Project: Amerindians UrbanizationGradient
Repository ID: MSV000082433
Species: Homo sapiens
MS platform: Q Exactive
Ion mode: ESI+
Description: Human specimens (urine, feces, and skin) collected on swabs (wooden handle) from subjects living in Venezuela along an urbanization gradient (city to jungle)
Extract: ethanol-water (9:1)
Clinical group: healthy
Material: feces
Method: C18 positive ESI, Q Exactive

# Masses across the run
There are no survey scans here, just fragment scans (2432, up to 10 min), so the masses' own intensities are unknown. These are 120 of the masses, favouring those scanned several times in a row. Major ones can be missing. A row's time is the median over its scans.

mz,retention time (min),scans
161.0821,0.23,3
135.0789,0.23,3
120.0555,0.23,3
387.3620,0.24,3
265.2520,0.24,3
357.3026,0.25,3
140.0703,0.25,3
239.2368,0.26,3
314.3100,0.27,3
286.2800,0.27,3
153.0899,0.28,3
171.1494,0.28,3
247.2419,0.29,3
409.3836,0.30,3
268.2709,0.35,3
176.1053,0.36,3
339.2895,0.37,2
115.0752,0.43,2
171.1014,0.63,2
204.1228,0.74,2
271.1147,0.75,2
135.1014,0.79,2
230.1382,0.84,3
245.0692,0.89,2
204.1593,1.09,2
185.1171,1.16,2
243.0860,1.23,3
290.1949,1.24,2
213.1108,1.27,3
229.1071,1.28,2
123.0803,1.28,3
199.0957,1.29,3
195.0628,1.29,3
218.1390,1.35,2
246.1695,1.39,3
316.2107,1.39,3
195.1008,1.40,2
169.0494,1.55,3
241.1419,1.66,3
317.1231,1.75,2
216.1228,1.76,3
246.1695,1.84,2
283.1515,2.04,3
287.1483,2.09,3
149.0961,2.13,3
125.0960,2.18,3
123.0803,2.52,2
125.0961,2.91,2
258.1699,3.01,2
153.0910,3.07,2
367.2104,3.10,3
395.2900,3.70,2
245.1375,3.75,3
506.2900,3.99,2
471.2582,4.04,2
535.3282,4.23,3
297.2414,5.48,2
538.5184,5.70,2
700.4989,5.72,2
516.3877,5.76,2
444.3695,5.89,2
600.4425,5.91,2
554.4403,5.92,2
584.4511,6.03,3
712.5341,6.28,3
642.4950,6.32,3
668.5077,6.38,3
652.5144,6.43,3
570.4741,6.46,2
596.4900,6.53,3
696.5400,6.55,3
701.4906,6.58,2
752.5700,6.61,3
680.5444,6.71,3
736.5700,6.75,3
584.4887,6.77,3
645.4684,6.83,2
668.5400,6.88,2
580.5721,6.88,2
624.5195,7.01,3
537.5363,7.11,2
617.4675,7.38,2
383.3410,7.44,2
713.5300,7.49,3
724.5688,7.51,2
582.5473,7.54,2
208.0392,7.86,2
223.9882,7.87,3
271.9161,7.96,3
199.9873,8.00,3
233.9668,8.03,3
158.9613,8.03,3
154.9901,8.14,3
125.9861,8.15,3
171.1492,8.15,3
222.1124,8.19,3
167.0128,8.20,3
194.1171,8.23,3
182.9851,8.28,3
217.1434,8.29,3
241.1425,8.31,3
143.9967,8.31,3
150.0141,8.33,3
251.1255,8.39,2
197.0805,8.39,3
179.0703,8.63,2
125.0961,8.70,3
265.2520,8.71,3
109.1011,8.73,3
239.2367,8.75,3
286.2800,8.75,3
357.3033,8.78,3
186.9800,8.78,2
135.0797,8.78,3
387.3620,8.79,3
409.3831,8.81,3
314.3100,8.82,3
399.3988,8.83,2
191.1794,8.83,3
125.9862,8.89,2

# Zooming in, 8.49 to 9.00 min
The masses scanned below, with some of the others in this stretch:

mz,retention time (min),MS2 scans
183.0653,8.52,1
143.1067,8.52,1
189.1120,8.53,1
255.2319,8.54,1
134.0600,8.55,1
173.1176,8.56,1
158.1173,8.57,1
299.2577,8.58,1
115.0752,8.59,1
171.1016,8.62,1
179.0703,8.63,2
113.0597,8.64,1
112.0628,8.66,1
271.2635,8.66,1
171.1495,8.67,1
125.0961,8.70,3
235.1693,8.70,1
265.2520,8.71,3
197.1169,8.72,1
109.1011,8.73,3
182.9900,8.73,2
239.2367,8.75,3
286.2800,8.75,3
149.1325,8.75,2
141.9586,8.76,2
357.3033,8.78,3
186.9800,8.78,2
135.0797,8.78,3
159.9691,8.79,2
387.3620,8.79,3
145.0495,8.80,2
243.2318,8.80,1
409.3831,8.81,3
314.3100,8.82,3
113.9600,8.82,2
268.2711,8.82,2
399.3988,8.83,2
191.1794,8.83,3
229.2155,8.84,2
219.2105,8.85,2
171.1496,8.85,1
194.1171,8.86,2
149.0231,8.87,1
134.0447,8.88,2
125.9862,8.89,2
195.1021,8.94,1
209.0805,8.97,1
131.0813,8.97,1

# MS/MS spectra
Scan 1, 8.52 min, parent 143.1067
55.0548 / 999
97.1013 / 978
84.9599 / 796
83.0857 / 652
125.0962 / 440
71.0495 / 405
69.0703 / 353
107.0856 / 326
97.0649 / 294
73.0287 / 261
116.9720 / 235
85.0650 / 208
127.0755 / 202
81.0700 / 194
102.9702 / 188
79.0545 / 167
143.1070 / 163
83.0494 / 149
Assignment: C8H15O2+; most likely C8H14O2 as [M+H]+. No structure assigned. Estimated probability 0.80.
Peak formulas, by exact mass:
55.0548: C4H7+ loss of C4H8O2
69.0703: C5H9+ loss of C3H6O2
71.0495: C4H7O+ loss of C4H8O
73.0287: C3H5O2+ loss of C5H10
79.0545: C6H7+
81.0700: C6H9+ loss of C2H6O2
83.0494: C5H7O+ loss of C3H8O
83.0857: C6H11+ loss of C2H4O2
85.0650: C5H9O+ loss of C3H6O
97.0649: C6H9O+ loss of C2H6O
97.1013: C7H13+ loss of CH2O2
107.0856: C8H11+ loss of 2 H2O
127.0755: C7H11O2+ loss of CH4
143.1070: precursor

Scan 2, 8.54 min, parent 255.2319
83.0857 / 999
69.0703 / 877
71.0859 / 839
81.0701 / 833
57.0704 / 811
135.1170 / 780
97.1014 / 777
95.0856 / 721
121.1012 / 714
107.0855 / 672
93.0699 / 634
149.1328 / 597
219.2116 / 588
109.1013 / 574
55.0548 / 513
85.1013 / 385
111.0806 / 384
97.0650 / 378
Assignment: Composition C16H31O2+; not identified further. Estimated probability 1.00. Likely class: Fatty Acyls.
Peak formulas, by exact mass:
55.0548: C4H7+
57.0704: C4H9+ loss of C12H22O2
69.0703: C5H9+ loss of C11H22O2
71.0859: C5H11+ loss of C11H20O2
81.0701: C6H9+ loss of C10H22O2
83.0857: C6H11+ loss of C10H20O2
85.1013: C6H13+ loss of C10H18O2
93.0699: C7H9+
95.0856: C7H11+ loss of C9H20O2
97.0650: C6H9O+ loss of C10H22O
97.1014: C7H13+ loss of C9H18O2
107.0855: C8H11+
109.1013: C8H13+ loss of C8H18O2
111.0806: C7H11O+ loss of C9H20O
219.2116: C16H27+ loss of 2 H2O

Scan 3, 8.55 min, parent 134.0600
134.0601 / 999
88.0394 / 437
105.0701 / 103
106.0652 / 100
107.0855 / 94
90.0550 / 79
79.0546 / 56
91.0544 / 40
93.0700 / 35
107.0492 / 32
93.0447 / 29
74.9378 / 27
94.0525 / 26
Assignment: C8H8NO+; most likely C8H7NO as [M+H]+. No structure assigned.

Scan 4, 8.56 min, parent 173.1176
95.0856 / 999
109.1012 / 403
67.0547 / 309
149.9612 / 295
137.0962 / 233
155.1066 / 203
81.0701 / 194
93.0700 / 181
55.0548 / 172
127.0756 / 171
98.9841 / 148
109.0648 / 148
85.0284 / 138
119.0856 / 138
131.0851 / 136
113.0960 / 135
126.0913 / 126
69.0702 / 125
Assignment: C9H17O3+; most likely C9H16O3 as [M+H]+. No structure assigned. Estimated probability 0.92.
Peak formulas, by exact mass:
55.0548: C4H7+ loss of C5H10O3
67.0547: C5H7+ loss of C4H10O3
69.0702: C5H9+ loss of C4H8O3
81.0701: C6H9+ loss of C3H8O3
85.0284: C4H5O2+ loss of C5H12O
93.0700: C7H9+
95.0856: C7H11+ loss of C2H6O3
109.0648: C7H9O+
109.1012: C8H13+ loss of CH2O2 + H2O
113.0960: C7H13O+ loss of C2H4O2
119.0856: C9H11+ loss of 3 H2O
127.0756: C7H11O2+ loss of C2H6O
137.0962: C9H13O+ loss of 2 H2O
155.1066: C9H15O2+ loss of H2O

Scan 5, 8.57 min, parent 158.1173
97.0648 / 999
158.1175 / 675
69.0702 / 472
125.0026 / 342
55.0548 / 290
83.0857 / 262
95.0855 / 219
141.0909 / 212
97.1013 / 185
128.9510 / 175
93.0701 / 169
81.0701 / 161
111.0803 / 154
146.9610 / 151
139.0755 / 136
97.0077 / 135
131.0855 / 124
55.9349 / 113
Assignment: Ion formula probably C8H16NO2+. A better scan would help confirm this. Estimated probability 0.89.
Peak formulas, by exact mass:
55.0548: C4H7+ loss of C4H9NO2
69.0702: C5H9+ loss of C3H7NO2
81.0701: C6H9+ loss of C2H7NO2
83.0857: C6H11+ loss of C2H5NO2
93.0701: C7H9+
95.0855: C7H11+ loss of CH5NO2
97.0648: C6H9O+ loss of C2H7NO
97.1013: C7H13+ loss of CH3NO2
111.0803: C7H11O+ loss of CH5NO
141.0909: C8H13O2+ loss of NH3
158.1175: precursor

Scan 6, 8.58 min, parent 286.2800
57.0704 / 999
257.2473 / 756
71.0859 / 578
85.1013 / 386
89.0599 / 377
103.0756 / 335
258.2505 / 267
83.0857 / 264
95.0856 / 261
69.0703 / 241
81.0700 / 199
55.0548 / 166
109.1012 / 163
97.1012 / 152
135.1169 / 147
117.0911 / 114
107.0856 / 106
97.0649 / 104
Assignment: By mass alone: 85.1013 C6H13+, 83.0857 C6H11+, 81.0700 C6H9+, 71.0859 C5H11+, 69.0703 C5H9+, 57.0704 C4H9+, 55.0548 C4H7+.

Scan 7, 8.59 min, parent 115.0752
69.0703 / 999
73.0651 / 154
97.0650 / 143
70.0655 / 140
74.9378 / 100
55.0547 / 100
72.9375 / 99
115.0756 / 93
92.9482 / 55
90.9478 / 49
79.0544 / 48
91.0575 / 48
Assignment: Losses from the precursor: H2O to 97.0650, C2H2O to 73.0651, CH2O2 to 69.0703, C2H4O2 to 55.0547. By mass alone: 73.0651 C4H9O+, 70.0655 C4H8N+, 69.0703 C5H9+, 55.0547 C4H7+.

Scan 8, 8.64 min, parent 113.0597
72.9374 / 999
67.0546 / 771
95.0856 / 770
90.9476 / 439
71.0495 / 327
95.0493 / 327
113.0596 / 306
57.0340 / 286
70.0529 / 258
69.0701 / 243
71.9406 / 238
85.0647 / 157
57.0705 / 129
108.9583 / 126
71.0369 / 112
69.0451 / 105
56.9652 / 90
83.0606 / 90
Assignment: C6H9O2+; most likely C6H8O2 as [M+H]+. No structure assigned.

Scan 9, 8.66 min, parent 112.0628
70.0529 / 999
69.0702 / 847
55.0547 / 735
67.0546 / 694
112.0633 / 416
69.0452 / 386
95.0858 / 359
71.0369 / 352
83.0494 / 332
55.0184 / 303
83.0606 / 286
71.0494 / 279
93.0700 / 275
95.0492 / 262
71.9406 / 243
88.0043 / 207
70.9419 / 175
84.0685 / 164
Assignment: Losses from the precursor: CO to 84.0685, C2H2O to 70.0529. By mass alone: 83.0606 C4H7N2+, 71.0494 C4H7O+, 69.0452 C3H5N2+, 67.0546 C5H7+, 55.0547 C4H7+, 55.0184 C3H3O+.

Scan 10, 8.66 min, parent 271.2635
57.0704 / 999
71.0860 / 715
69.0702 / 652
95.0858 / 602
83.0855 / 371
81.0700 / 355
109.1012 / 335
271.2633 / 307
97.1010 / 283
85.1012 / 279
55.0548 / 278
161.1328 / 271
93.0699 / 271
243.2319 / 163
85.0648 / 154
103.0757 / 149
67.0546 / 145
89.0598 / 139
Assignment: C17H35O2+; most likely C17H34O2 as [M+H]+. No structure assigned. Estimated probability 0.93.
Possible structures for C17H34O2 [M+H]+ (probability):
Methyl hexadecanoate, CCCCCCCCCCCCCCCC(=O)OC: 29%
other: 71%
Peak formulas, by exact mass:
55.0548: C4H7+
57.0704: C4H9+
67.0546: C5H7+
69.0702: C5H9+
71.0860: C5H11+
81.0700: C6H9+
83.0855: C6H11+ loss of C11H24O2
85.0648: C5H9O+ loss of C12H26O
85.1012: C6H13+ loss of C11H22O2
93.0699: C7H9+
95.0858: C7H11+
97.1010: C7H13+ loss of C10H22O2
103.0757: C5H11O2+ loss of C12H24
109.1012: C8H13+
243.2319: C15H31O2+ loss of C2H4
271.2633: precursor

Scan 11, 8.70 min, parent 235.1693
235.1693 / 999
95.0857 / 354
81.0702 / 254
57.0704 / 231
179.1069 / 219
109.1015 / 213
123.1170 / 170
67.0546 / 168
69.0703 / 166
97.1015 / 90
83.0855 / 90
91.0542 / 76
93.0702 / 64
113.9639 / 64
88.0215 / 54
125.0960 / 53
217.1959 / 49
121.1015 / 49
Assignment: C15H23O2+; most likely C15H22O2 as [M+H]+. No structure assigned. Estimated probability 0.85.
Peak formulas, by exact mass:
57.0704: C4H9+ loss of C11H14O2
67.0546: C5H7+ loss of C10H16O2
69.0703: C5H9+ loss of C10H14O2
81.0702: C6H9+ loss of C9H14O2
83.0855: C6H11+ loss of C9H12O2
91.0542: C7H7+ loss of C8H16O2
93.0702: C7H9+ loss of C8H14O2
95.0857: C7H11+ loss of C8H12O2
97.1015: C7H13+ loss of C8H10O2
109.1015: C8H13+ loss of C7H10O2
123.1170: C9H15+ loss of C6H8O2
179.1069: C11H15O2+ loss of C4H8
235.1693: precursor

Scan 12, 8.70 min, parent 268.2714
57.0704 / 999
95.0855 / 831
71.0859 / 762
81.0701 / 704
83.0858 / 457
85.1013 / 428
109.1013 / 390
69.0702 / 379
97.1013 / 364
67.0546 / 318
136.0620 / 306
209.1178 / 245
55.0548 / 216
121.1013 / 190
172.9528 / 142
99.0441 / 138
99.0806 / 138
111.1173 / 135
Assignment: Ion formula probably C18H35O+. The selected precursor is its M+1 isotope peak. Estimated probability 0.61.

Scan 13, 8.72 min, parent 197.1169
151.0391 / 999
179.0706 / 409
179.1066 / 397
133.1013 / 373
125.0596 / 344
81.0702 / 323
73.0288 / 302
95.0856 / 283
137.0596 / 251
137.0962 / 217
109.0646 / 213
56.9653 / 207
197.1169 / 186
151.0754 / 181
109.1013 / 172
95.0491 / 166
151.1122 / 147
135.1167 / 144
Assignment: Composition C11H17O3+; not identified further. Estimated probability 1.00.
Possible structures for C11H16O3 [M+H]+ (probability):
Loliolide, CC1(C)CC(O)CC2(C)OC(=O)C=C12: 11%
other: 89%
Peak formulas, by exact mass:
73.0288: C3H5O2+ loss of C8H12O
81.0702: C6H9+ loss of C5H8O3
95.0491: C6H7O+ loss of C5H10O2
95.0856: C7H11+ loss of C4H6O3
109.0646: C7H9O+ loss of C4H8O2
109.1013: C8H13+ loss of C3H4O3
125.0596: C7H9O2+ loss of C4H8O
137.0596: C8H9O2+ loss of C3H8O
137.0962: C9H13O+ loss of C2H4O2
151.0754: C9H11O2+ loss of C2H6O
151.1122: C10H15O+ loss of CH2O2
179.1066: C11H15O2+ loss of H2O
197.1169: precursor

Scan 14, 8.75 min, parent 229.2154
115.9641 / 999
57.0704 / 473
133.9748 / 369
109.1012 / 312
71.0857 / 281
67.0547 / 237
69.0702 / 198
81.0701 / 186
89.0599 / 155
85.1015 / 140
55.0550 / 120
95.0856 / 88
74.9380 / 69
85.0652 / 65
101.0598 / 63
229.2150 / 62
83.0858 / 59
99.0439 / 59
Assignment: Composition C14H29O2+; not identified further. Estimated probability 0.97.
Peak formulas, by exact mass:
55.0550: C4H7+ loss of C10H22O2
57.0704: C4H9+ loss of C10H20O2
67.0547: C5H7+
69.0702: C5H9+ loss of C9H20O2
71.0857: C5H11+ loss of C9H18O2
81.0701: C6H9+
83.0858: C6H11+ loss of C8H18O2
85.0652: C5H9O+ loss of C9H20O
85.1015: C6H13+ loss of C8H16O2
95.0856: C7H11+
101.0598: C5H9O2+ loss of C9H20
109.1012: C8H13+
229.2150: precursor

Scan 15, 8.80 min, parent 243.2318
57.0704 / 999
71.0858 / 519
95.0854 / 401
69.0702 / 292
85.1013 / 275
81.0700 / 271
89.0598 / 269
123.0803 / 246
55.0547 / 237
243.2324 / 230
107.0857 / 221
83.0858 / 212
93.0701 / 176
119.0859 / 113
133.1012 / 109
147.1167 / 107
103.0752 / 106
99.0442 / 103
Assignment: C15H30O2, [M+H]+: Pentadecanoic acid or an isomer (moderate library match). C(CCCCCCC)CCCCCCC(=O)O Chain isomers are possible.
Peak formulas, by exact mass:
55.0547: C4H7+ loss of C11H24O2
57.0704: C4H9+ loss of C11H22O2
69.0702: C5H9+ loss of C10H22O2
71.0858: C5H11+ loss of C10H20O2
81.0700: C6H9+
83.0858: C6H11+ loss of C9H20O2
85.1013: C6H13+ loss of C9H18O2
93.0701: C7H9+
95.0854: C7H11+
103.0752: C5H11O2+ loss of C10H20
243.2324: precursor

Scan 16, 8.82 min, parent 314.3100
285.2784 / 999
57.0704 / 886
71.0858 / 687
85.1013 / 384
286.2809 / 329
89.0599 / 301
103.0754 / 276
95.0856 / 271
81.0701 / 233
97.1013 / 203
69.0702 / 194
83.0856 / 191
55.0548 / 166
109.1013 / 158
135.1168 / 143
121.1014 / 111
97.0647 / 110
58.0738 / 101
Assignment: By mass alone: 109.1013 C8H13+, 97.1013 C7H13+, 95.0856 C7H11+, 89.0599 C4H9O2+, 85.1013 C6H13+, 83.0856 C6H11+, 81.0701 C6H9+, 71.0858 C5H11+, 69.0702 C5H9+, 57.0704 C4H9+, 55.0548 C4H7+.

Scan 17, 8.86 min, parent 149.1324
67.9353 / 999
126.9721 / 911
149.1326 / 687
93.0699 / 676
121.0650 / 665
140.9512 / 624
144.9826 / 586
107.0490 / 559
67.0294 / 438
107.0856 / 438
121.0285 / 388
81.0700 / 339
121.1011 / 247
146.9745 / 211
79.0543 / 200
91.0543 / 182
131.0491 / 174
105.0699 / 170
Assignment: Composition C11H17+; not identified further.

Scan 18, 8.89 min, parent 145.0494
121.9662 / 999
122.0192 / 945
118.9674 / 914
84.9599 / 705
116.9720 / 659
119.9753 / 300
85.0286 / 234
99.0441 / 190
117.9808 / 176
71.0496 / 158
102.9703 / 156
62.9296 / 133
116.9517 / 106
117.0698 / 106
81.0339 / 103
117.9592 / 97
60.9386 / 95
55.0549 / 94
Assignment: Composition C6H9O4+; not identified further. Some main peaks are unassigned, so the spectrum may be mixed.

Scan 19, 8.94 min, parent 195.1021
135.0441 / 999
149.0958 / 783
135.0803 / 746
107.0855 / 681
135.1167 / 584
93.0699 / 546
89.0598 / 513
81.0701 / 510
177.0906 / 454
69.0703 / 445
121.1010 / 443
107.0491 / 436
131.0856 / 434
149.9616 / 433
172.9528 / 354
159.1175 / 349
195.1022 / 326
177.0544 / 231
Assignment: C11H15O3+; most likely C11H14O3 as [M+H]+. No structure assigned. Estimated probability 0.82.
Peak formulas, by exact mass:
69.0703: C5H9+ loss of C6H6O3
81.0701: C6H9+ loss of C5H6O3
93.0699: C7H9+ loss of C4H6O3
107.0491: C7H7O+ loss of C4H8O2
107.0855: C8H11+ loss of C3H4O3
131.0856: C10H11+ loss of CH2O2 + H2O
135.0441: C8H7O2+ loss of C3H8O
177.0906: C11H13O2+ loss of H2O
195.1022: precursor

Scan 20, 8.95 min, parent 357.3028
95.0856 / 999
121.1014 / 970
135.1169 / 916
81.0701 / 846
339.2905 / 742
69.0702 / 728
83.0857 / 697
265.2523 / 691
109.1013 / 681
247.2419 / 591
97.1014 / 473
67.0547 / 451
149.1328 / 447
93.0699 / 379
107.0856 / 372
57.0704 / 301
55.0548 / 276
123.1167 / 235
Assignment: [M+H]+ of MG 18:1, C21H40O4. Estimated probability 0.96.
Peak formulas, by exact mass:
55.0548: C4H7+
57.0704: C4H9+
67.0547: C5H7+
69.0702: C5H9+
81.0701: C6H9+
83.0857: C6H11+
93.0699: C7H9+
95.0856: C7H11+
97.1014: C7H13+
107.0856: C8H11+
109.1013: C8H13+
123.1167: C9H15+
149.1328: C11H17+
247.2419: C18H31+
265.2523: C18H33O+ loss of C3H8O3
339.2905: C21H39O3+ loss of H2O

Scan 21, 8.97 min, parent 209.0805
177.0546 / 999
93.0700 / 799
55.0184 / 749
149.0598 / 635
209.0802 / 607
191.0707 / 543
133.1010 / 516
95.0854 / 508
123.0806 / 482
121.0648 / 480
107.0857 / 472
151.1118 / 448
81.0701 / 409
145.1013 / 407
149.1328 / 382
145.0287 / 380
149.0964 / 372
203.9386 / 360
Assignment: Composition C11H13O4+; not identified further. Estimated probability 1.00.
Peak formulas, by exact mass:
55.0184: C3H3O+ loss of C8H10O3
81.0701: C6H9+ loss of C5H4O4
93.0700: C7H9+ loss of C4H4O4
95.0854: C7H11+ loss of C4H2O4
107.0857: C8H11+ loss of C3H2O4
121.0648: C8H9O+ loss of C3H4O3
145.0287: C9H5O2+
149.0598: C9H9O2+ loss of C2H4O2
177.0546: C10H9O3+ loss of CH4O
191.0707: C11H11O3+ loss of H2O
209.0802: precursor

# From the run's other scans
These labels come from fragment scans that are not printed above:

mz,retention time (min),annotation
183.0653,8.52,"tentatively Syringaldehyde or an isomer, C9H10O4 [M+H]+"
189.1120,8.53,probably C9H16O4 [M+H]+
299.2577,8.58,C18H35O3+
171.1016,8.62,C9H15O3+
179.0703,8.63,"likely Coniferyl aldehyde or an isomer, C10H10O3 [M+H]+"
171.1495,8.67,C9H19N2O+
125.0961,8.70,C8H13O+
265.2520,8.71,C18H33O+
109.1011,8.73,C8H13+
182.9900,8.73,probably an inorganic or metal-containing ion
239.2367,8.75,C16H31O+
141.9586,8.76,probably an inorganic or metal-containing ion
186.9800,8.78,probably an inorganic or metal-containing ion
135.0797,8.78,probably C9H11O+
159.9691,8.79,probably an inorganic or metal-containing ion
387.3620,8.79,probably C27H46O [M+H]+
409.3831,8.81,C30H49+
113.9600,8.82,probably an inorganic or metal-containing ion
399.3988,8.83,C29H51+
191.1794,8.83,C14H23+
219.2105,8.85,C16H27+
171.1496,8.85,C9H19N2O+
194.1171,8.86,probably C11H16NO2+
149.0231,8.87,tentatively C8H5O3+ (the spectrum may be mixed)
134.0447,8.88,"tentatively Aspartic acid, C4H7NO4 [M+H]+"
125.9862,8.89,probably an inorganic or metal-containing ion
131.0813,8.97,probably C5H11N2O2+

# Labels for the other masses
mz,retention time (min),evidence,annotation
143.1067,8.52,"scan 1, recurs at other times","probably C8H14O2 [M+H]+ (perhaps background, or a peak's tail)"
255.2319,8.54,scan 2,C16H31O2+
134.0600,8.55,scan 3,probably C8H7NO [M+H]+
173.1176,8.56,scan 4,probably C9H16O3 [M+H]+
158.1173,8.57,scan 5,tentatively C8H16NO2+
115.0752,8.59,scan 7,unassigned
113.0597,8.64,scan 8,probably C6H8O2 [M+H]+
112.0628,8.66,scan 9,unassigned
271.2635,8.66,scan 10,probably C17H34O2 [M+H]+
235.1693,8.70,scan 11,probably C15H22O2 [M+H]+
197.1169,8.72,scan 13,C11H17O3+
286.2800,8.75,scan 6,unassigned
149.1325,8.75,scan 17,probably C11H17+
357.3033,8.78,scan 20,"MG 18:1, C21H40O4 [M+H]+"
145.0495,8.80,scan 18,probably C6H9O4+ (the spectrum may be mixed)
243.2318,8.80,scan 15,"tentatively Pentadecanoic acid or an isomer, C15H30O2 [M+H]+"
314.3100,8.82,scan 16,unassigned
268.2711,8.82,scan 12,perhaps an isotope peak of C18H35O+
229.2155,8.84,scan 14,C14H29O2+
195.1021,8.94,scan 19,probably C11H14O3 [M+H]+
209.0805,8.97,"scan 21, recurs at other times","C11H13O4+ (perhaps background, or a peak's tail)"